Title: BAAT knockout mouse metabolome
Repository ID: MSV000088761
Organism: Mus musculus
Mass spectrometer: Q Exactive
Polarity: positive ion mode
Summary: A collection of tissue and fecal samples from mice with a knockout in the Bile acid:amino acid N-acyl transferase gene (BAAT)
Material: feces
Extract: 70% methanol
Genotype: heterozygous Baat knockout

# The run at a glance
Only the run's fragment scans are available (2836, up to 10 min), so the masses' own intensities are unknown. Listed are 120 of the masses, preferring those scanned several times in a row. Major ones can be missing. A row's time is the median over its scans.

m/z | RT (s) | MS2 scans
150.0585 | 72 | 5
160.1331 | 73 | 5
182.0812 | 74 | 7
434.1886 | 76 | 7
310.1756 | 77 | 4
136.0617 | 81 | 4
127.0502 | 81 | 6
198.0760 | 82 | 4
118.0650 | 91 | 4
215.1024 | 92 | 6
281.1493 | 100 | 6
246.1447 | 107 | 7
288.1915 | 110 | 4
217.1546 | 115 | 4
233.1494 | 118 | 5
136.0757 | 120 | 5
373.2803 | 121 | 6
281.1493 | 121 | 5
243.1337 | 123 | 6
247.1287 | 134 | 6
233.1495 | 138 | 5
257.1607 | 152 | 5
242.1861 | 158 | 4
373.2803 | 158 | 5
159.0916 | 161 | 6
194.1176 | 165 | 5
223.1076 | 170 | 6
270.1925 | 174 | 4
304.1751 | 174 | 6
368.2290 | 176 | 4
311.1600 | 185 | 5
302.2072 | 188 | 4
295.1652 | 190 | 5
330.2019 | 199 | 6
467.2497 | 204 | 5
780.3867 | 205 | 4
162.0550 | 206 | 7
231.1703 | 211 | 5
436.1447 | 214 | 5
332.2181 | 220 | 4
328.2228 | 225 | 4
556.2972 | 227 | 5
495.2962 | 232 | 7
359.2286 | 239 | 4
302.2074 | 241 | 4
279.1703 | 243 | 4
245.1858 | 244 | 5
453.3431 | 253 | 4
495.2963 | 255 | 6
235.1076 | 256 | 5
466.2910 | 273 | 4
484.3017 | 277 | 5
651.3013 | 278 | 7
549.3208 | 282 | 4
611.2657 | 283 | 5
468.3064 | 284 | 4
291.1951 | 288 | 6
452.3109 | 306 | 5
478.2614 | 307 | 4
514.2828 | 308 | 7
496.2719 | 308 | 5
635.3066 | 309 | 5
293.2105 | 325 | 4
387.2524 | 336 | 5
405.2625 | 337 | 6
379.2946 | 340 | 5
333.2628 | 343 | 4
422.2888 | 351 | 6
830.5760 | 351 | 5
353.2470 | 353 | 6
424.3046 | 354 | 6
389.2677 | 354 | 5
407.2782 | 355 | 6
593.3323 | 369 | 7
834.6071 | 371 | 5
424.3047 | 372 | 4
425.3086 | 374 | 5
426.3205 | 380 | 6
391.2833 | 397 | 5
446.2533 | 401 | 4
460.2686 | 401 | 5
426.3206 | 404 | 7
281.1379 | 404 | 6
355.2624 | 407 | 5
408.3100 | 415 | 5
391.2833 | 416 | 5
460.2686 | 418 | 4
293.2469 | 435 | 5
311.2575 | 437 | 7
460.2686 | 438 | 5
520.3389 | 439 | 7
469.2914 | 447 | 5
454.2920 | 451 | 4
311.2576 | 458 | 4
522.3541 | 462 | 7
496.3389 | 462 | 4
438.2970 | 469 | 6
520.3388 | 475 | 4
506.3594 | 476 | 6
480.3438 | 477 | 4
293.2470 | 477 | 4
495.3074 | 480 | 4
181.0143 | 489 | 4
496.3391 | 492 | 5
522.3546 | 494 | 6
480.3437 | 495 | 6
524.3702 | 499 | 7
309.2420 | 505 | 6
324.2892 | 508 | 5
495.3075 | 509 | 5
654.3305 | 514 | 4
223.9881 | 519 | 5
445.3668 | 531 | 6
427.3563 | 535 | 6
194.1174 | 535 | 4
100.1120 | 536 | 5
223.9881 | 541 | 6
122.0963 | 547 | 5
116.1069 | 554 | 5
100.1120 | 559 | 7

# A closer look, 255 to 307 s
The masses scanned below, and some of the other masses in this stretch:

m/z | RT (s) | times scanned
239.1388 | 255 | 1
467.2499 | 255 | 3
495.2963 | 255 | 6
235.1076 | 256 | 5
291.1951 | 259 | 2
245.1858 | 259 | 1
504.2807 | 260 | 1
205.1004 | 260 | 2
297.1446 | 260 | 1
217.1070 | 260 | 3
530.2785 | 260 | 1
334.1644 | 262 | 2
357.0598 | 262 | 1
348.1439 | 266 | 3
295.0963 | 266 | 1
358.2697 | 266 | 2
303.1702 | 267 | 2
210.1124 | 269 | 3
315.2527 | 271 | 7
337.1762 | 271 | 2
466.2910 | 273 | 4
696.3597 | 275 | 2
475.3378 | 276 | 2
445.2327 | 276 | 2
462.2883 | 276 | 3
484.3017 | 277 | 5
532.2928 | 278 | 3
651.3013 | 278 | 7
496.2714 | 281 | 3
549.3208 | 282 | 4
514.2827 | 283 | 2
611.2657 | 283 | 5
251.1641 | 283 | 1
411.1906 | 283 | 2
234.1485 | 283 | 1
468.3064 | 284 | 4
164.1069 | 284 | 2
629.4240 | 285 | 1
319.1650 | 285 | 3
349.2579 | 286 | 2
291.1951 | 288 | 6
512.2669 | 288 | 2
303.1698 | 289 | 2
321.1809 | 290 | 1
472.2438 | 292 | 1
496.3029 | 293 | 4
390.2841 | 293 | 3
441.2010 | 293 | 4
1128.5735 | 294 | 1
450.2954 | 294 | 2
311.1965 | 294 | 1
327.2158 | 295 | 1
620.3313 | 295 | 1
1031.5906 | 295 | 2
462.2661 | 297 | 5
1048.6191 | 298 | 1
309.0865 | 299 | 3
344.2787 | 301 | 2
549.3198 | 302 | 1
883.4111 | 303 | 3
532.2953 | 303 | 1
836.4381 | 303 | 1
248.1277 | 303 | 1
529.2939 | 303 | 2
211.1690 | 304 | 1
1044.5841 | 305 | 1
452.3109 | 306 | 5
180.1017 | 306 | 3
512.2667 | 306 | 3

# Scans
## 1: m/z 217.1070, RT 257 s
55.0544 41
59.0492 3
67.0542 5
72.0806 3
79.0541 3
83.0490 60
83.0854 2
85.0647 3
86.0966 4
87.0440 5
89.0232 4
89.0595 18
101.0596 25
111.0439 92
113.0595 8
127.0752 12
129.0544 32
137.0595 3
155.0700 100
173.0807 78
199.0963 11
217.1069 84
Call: Peaks explained: 173.0807 C8H13O4+, 155.0700 C8H11O3+, 111.0439 C6H7O2+, 83.0490 C5H7O+. The ion is C10H17O5+.

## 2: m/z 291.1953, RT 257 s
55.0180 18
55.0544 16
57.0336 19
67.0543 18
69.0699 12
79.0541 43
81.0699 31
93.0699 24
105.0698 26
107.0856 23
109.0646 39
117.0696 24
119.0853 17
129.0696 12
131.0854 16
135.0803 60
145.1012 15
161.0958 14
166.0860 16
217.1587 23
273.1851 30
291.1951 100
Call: Fragment formulas: 135.0803 C9H11O+, 109.0646 C7H9O+, 81.0699 C6H9+, 79.0541 C6H7+. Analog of 5-(1,2,4a,5-tetramethyl-7-oxo-3,4,8,8a-tetrahydro-2H-naphthalen-1-yl)-3-methylpentanoic acid (CC1=CC(=O)CC2C1(C)CCC(C)C2(C)CCC(C)CC(=O)O); mass difference -30.0470, -C2H6. Likely C18H26O3, observed as [M+H]+. The scaffold is a hypothesis.

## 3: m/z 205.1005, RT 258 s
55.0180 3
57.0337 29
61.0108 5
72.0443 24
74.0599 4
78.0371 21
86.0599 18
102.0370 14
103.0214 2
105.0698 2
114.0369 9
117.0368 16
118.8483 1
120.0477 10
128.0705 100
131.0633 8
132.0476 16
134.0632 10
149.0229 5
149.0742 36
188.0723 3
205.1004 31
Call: Peaks explained: 149.0742 C5H13N2OS+, 128.0705 C6H10NO2+, 72.0443 C3H6NO+, 57.0337 C3H5O+. Ion C8H17N2O2S+, likely [M+H]+ of C8H16N2O2S; structure open. Class: Carboxylic acids and derivatives.
Candidates for C8H16N2O2S [M+H]+, with the chance of each: CCC(=O)NCCC(=O)NCCS (in silico): 0.10 | none of these: 0.90

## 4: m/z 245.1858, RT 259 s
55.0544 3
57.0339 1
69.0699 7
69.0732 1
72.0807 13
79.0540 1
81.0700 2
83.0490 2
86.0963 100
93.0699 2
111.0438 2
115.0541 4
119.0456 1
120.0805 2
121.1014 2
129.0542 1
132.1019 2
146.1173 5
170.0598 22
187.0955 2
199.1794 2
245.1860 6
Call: Peaks explained: 86.0963 C5H12N+, 72.0807 C4H10N+. [M+H]+ of C12H24N2O3. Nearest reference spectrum H-Leu-Ile-OH, CCC(C)C(NC(=O)C(N)CC(C)C)C(=O)O; the fit is partial, so an isomer is as likely. Alternative with the same formula: Leucylleucine (CC(C)CC(N)C(O)=NC(CC(C)C)C(=O)O). Class: Carboxylic acids and derivatives.

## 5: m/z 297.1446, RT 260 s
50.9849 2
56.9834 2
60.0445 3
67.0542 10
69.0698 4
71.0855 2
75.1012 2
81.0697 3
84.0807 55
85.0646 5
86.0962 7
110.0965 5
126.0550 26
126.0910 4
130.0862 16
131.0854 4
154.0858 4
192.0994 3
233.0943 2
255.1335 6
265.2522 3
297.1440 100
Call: Fragment formulas: 255.1335 C12H19N2O4+, 130.0862 C6H12NO2+, 126.0550 C6H8NO2+, 86.0962 C5H12N+, 84.0807 C5H10N+, 67.0542 C5H7+. Ion C14H21N2O5+, likely [M+H]+ of C14H20N2O5; structure open. Class: Carboxylic acids and derivatives.
Candidates for C14H20N2O5 [M+H]+, with the chance of each: CC(=O)NC(CCCCn1cc(O)c(=O)cc1C)C(=O)O (in silico): 0.10 | CC(=O)NC(CCCCn1ccc(=O)c(O)c1C)C(=O)O (in silico): 0.07 | none of these: 0.83

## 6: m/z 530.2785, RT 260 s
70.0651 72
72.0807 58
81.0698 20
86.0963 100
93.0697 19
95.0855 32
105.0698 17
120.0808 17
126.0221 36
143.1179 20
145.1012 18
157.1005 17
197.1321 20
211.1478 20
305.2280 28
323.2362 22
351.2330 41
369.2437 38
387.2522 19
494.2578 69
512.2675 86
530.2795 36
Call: Losses from the precursor: H2O to 512.2675, 2 H2O to 494.2578. Fragments: 512.2675 C26H42NO7S+, 494.2578 C26H40NO6S+, 86.0963 C5H12N+, 70.0651 C4H8N+. Ion C26H44NO8S+, likely [M+H]+ of C26H43NO8S; structure open. Class: Steroids and steroid derivatives.
Candidates for C26H43NO8S [M+H]+, with the chance of each: CC(C=CC(=O)NCCS(=O)(=O)O)C1CCC2C3C(O)C(O)C4CC(O)CCC4(C)C3CC(O)C12C: 0.16 | CC(CCC(=O)NCCS(=O)(=O)O)C1CCC2C3C(O)CC4CC(O)CCC4(C)C3C(O)C(=O)C12C (in silico): 0.05 | none of these: 0.79

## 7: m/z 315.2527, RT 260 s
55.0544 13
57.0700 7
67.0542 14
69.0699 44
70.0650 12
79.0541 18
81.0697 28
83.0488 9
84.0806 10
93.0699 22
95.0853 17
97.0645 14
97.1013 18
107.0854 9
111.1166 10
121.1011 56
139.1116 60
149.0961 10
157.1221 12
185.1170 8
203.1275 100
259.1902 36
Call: Fragments: 259.1902 C14H27O4+, 203.1275 C10H19O4+, 139.1116 C9H15O+, 121.1011 C9H13+, 81.0697 C6H9+, 69.0699 C5H9+. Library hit: Dibutyl sebacate; C18H34O4; [M+H]+; CCCCOC(=O)CCCCCCCCC(=O)OCCCC. (Lipids and lipid-like molecules > Fatty Acyls)

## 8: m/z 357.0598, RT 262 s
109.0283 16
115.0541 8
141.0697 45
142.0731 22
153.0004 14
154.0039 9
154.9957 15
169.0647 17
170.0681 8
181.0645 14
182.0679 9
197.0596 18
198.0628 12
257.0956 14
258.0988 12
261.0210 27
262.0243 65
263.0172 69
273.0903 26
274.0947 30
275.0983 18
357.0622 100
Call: Likely calcium adduct ion: CaC13H16N3O5Na+.

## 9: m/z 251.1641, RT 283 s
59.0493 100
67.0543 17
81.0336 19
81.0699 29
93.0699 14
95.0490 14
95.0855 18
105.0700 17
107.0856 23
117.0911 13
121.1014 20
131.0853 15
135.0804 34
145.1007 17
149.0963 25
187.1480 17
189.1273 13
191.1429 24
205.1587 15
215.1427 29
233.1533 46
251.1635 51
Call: Assigned ions: 233.1533 C15H21O2+, 215.1427 C15H19O+, 149.0963 C10H13O+, 135.0804 C9H11O+, 81.0699 C6H9+, 59.0493 C3H7O+. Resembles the [M+H-H2O]+ spectrum of 5-hydroxyculmorin (CC1(C)C(O)CCC2(C)C3C(O)CC2(C)C(O)C31, m/z 237.1849); the precursor differs by +O -H2. Ion formula C15H23O3+. Treat the relationship as a lead only.

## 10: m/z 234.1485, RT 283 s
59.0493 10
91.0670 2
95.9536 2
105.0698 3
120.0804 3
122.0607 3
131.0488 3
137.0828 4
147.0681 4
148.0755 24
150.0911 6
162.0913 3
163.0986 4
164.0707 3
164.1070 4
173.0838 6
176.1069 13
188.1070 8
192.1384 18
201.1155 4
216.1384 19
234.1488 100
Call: Assigned ions: 216.1384 C14H18NO+, 148.0755 C9H10NO+. The ion is C14H20NO2+.

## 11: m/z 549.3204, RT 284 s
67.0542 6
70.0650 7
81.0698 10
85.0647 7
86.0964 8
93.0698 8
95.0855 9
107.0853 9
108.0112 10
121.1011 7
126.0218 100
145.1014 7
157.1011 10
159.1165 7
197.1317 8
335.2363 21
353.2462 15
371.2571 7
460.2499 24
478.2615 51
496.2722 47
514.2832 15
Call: Fragment formulas: 478.2615 C26H40NO5S+, 126.0218 C2H8NO3S+. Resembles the [M+NH4]+ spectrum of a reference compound (CC(CCC(=O)O)C1CCC2C3C(O)CC4CC(NCCS(=O)(=O)O)CCC4(C)C3CC(O)C12C, m/z 533.3255); the precursor differs by +O. Ion C26H49N2O8S+, neutral C26H45NO8S. The link is tentative.

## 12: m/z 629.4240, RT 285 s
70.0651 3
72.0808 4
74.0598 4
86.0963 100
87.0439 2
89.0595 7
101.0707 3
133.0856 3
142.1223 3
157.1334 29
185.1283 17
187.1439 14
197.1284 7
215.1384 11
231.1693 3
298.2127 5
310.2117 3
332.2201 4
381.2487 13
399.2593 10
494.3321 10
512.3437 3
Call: Assigned product ions: 187.1439 C9H19N2O2+, 185.1283 C9H17N2O2+, 157.1334 C8H17N2O+, 86.0963 C5H12N+. Ion C30H57N6O8+, likely [M+H]+ of C30H56N6O8; structure open.

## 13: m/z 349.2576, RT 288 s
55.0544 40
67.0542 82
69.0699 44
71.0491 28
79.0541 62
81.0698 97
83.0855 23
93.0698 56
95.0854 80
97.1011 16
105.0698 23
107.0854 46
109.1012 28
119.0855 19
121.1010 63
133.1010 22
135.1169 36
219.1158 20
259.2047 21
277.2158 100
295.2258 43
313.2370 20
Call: Fragment formulas: 277.2158 C18H29O2+, 81.0698 C6H9+. Ion C18H37O6+, likely [M+H]+ of C18H36O6; structure open. Class: Fatty Acyls.
Candidates for C18H36O6 [M+H]+, with the chance of each: 9,10,12,13-Tetrahydroxyoctadecanoic acid, CCCCCC(O)C(O)CC(O)C(O)CCCCCCCC(=O)O: 0.19 | O=C(O)CCCCCCCC(O)CCC(O)C(O)CCCCCO (in silico): 0.05 | none of these: 0.76

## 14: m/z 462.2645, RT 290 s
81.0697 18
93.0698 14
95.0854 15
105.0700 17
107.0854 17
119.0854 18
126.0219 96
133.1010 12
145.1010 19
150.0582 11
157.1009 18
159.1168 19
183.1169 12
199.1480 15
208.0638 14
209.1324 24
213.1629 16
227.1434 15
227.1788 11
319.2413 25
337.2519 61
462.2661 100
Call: Assigned product ions: 337.2519 C24H33O+, 319.2413 C24H31+, 209.1324 C16H17+, 126.0219 C2H8NO3S+. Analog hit: (((7a,12b)-7,12-dihydroxy-24-oxocholan-24-yl)amino)ethanesulfonic acid | CC(CCC(=O)NCCS(=O)(=O)O)C1CCC2C3C(O)CC4CCCCC4(C)C3CC(O)C12C | [M+H-2H2O]+ | delta -2.0157 | -H2. That gives C26H40NO4S+. The formula is firmer than the structure.

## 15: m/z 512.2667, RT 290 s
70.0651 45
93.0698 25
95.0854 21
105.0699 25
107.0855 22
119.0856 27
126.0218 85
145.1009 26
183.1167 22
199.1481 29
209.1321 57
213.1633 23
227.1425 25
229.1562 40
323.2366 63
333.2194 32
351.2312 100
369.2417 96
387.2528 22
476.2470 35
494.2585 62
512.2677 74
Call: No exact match. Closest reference: (((3a,7a)-3,7-dihydroxy-12-oxo-24-oxocholan-24-yl)amino)ethanesulfonic acid, CC(CCC(=O)NCCS(=O)(=O)O)C1CCC2C3C(O)CC4CC(O)CCC4(C)C3CC(=O)C12C ([M+H-H2O]+ 496.2727), shifted by +15.9949 (+O). That gives C26H42NO7S+. The formula is firmer than the structure.

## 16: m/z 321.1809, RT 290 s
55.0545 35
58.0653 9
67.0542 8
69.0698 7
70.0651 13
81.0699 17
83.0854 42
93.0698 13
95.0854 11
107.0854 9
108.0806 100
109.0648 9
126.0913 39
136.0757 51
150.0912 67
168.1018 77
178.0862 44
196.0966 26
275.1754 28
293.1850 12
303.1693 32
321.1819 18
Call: Ion C17H25N2O4+, likely [M+H]+ of C17H24N2O4; structure open.

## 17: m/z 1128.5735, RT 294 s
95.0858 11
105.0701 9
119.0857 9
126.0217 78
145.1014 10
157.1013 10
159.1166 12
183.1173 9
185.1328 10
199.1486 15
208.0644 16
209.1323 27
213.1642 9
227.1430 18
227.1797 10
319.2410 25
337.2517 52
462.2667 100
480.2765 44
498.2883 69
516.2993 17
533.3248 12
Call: By mass alone: 159.1166 C12H15+, 157.1013 C12H13+, 145.1014 C11H13+, 119.0857 C9H11+, 95.0858 C7H11+. No formula scored well. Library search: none.

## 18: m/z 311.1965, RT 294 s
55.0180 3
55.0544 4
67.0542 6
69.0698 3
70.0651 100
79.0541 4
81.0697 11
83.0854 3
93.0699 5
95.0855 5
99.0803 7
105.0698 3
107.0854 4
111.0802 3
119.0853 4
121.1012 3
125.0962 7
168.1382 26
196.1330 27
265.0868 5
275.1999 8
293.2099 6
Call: Peaks explained: 196.1330 C11H18NO2+, 168.1382 C10H18NO+, 125.0962 C8H13O+, 99.0803 C6H11O+, 81.0697 C6H9+, 70.0651 C4H8N+. Ion C16H27N2O4+, likely [M+H]+ of C16H26N2O4; structure open. Class: Carboxylic acids and derivatives.
Candidates for C16H26N2O4 [M+H]+, with the chance of each: CCCCCC(=O)N1CCCC1C(=O)N1CCCC1C(=O)O (in silico): 0.16 | none of these: 0.84

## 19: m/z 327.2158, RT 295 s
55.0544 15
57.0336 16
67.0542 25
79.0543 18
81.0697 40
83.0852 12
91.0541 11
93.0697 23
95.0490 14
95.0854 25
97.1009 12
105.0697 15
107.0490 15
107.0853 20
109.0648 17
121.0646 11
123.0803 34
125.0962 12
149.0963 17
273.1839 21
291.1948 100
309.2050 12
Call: Fragments: 291.1948 C18H27O3+, 123.0803 C8H11O+, 81.0697 C6H9+, 67.0542 C5H7+. The ion is C18H31O5+.

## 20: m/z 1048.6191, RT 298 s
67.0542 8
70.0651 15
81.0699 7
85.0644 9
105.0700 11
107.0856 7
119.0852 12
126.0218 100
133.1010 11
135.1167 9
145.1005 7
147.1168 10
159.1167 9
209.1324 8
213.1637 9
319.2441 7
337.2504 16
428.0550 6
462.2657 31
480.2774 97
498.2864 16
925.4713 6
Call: Ion formula probably C52H94N3O14S2+. Another ion of the same compound would help confirm this.

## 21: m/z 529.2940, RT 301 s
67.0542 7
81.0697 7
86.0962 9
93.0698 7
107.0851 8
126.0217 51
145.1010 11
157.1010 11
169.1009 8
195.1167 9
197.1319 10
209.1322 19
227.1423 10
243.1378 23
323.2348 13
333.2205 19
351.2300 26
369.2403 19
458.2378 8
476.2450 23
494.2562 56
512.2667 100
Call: Fragments: 512.2667 C26H42NO7S+, 494.2562 C26H40NO6S+, 243.1378 C16H19O2+, 126.0217 C2H8NO3S+. Ion C26H45N2O7S+, likely [M+NH4]+ of C26H41NO7S; structure open. Class: Steroids and steroid derivatives.

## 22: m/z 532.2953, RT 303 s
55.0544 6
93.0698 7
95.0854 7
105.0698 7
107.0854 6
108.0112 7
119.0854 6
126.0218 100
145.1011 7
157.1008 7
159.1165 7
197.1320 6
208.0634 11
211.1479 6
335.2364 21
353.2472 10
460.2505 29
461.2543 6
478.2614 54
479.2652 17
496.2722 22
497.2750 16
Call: Ion C26H46NO8S+, likely [M+H]+ of C26H45NO8S; structure open. Class: Steroids and steroid derivatives.
Candidates for C26H45NO8S [M+H]+, with the chance of each: CC(CCC(=O)NCCS(=O)(=O)O)C1CCC2C3C(O)CC4C(O)C(O)CCC4(C)C3CC(O)C12C: 0.09 | CC(CCC(=O)NCCS(=O)(=O)O)C1CCC2(O)C3C(O)CC4CC(O)CC(O)C4(C)C3CCC12C: 0.05 | CC(CC(O)C(=O)NCCS(=O)(=O)O)C1CC(O)C2C3C(O)CC4CC(O)CCC4(C)C3CCC12C: 0.05 | CC(CCC(=O)NCCS(=O)(=O)O)C1CCC2C3C(O)C(O)C4CC(O)CCC4(C)C3CC(O)C12C (in silico): 0.03 | none of these: 0.78

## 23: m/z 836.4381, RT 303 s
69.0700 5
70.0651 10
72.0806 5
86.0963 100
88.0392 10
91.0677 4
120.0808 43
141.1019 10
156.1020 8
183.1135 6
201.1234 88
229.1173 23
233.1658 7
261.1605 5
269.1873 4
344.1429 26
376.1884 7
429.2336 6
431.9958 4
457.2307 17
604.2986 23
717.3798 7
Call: Assigned ions: 201.1234 C9H17N2O3+, 120.0808 C8H10N+, 86.0963 C5H12N+. Ion C39H62N7O13+, likely [M+H]+ of C39H61N7O13; structure open. Class: Polypeptides.

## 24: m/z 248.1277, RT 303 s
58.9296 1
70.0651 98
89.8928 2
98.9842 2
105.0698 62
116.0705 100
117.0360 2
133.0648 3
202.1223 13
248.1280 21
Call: The precursor loses CH2O2 (formic acid (or H2O + CO)) to 202.1223. Diagnostic: 70.0651 pyrrolinium (proline/pyrrolidine immonium). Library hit: O=C(O)C1CCCN1C(=O)CCc1ccccc1; C14H17NO3; [M+H]+.

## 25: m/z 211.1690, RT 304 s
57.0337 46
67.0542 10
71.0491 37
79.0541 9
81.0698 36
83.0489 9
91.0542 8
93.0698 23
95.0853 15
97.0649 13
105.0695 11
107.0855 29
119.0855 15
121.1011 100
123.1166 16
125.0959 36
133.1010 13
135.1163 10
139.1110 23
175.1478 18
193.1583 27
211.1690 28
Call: Fragment formulas: 125.0959 C8H13O+, 121.1011 C9H13+, 107.0855 C8H11+, 81.0698 C6H9+, 71.0491 C4H7O+, 57.0337 C3H5O+. Ion C13H23O2+, likely [M+H]+ of C13H22O2; structure open.

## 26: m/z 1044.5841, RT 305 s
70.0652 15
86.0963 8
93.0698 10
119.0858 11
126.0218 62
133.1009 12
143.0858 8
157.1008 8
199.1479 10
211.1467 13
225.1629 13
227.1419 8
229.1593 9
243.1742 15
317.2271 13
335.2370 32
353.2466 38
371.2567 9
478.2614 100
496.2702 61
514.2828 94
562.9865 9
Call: Ion C52H90N3O14S2+, likely [2M+NH4]+ of C26H43NO7S; structure open. Class: Steroids and steroid derivatives. Another ion of the same compound would help confirm this.

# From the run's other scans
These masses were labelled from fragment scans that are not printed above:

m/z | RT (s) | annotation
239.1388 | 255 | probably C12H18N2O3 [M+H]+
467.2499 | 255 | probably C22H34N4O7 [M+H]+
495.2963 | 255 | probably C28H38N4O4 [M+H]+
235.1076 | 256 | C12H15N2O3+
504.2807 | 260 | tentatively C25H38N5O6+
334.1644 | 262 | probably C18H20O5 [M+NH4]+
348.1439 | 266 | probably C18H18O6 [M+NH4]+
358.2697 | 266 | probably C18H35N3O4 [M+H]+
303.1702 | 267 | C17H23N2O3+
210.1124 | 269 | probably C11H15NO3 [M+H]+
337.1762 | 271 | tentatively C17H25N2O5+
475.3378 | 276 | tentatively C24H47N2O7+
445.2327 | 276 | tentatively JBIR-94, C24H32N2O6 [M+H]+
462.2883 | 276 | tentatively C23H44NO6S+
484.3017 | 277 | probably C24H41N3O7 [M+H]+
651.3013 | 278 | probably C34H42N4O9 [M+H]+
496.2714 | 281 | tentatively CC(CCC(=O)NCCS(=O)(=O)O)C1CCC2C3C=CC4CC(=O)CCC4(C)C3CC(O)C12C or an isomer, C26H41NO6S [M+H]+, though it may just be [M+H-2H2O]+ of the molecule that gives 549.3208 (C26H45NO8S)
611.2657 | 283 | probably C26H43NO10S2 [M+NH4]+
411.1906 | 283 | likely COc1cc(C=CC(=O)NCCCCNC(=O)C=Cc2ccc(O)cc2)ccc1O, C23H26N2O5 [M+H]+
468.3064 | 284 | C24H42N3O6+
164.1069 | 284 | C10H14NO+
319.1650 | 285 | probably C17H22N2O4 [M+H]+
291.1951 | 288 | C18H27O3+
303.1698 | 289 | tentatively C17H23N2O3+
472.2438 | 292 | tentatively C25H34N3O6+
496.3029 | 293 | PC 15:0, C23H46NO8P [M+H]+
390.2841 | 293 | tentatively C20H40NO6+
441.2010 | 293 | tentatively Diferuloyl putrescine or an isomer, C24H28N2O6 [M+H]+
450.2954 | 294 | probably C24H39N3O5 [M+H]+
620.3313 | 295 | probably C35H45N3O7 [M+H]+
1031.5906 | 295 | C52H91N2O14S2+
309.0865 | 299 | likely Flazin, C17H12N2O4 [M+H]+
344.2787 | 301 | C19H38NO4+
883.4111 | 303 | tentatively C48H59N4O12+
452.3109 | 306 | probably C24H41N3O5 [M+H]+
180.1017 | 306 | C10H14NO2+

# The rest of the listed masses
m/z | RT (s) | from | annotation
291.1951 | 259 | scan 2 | probably C18H26O3 [M+H]+
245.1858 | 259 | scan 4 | tentatively H-Leu-Ile-OH or an isomer, C12H24N2O3 [M+H]+
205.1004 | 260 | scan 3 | probably C8H16N2O2S [M+H]+
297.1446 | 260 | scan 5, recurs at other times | probably C14H20N2O5 [M+H]+ (perhaps background, or a peak's tail)
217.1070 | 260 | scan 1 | C10H17O5+
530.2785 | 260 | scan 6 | probably C26H43NO8S [M+H]+
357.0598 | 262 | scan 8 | probably a calcium adduct ion
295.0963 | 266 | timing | probably [M+H-2H2O]+ of the molecule that gives 348.1439 (C18H18O6)
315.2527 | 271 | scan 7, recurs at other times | putatively Dibutyl sebacate, C18H34O4 [M+H]+, usually a lab contaminant (perhaps background, or a peak's tail)
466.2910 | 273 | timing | probably [M+H-H2O]+ of the molecule that gives 484.3017 (C24H41N3O7)
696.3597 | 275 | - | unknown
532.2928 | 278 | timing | probably [M+H]+ of the molecule that gives 549.3208 (C26H45NO8S)
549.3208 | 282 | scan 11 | probably C26H45NO8S [M+NH4]+
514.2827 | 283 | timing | probably [M+H-H2O]+ of the molecule that gives 549.3208 (C26H45NO8S)
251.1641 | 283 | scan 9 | C15H23O3+
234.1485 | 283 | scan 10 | C14H20NO2+
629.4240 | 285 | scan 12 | probably C30H56N6O8 [M+H]+
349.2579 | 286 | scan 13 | probably C18H36O6 [M+H]+
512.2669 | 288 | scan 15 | C26H42NO7S+
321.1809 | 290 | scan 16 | probably C17H24N2O4 [M+H]+
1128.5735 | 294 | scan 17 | unknown
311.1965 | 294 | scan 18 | probably C16H26N2O4 [M+H]+
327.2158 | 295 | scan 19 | C18H31O5+
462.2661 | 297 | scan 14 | C26H40NO4S+
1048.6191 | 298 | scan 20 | tentatively C52H94N3O14S2+
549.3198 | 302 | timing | probably [M+NH4]+ of the molecule that gives 532.2953 (C26H45NO8S)
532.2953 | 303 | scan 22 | probably C26H45NO8S [M+H]+
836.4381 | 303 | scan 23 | probably C39H61N7O13 [M+H]+
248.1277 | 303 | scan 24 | putatively O=C(O)C1CCCN1C(=O)CCc1ccccc1, C14H17NO3 [M+H]+
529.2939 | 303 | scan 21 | probably C26H41NO7S [M+NH4]+
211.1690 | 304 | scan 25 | probably C13H22O2 [M+H]+
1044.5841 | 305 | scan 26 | probably C26H43NO7S [2M+NH4]+
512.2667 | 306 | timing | probably [M+H]+ of the molecule that gives 529.2939 (C26H41NO7S)

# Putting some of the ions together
- At 266 s, 2 masses probably come from one molecule, C18H18O6: 348.1439 [M+NH4]+ and 295.0963 [M+H-2H2O]+.
- At 277 s, 2 masses probably come from one molecule, C24H41N3O7: 484.3017 [M+H]+ and 466.2910 [M+H-H2O]+.
- At 282 s, 3 masses probably come from one molecule, C26H45NO8S: 549.3208 [M+NH4]+, 532.2928 [M+H]+ and 514.2827 [M+H-H2O]+.
- At 303 s, 2 masses probably come from one molecule, C26H45NO8S: 532.2953 [M+H]+ and 549.3198 [M+NH4]+.
- At 303 s, 2 masses probably come from one molecule, C26H41NO7S: 529.2939 [M+NH4]+ and 512.2667 [M+H]+.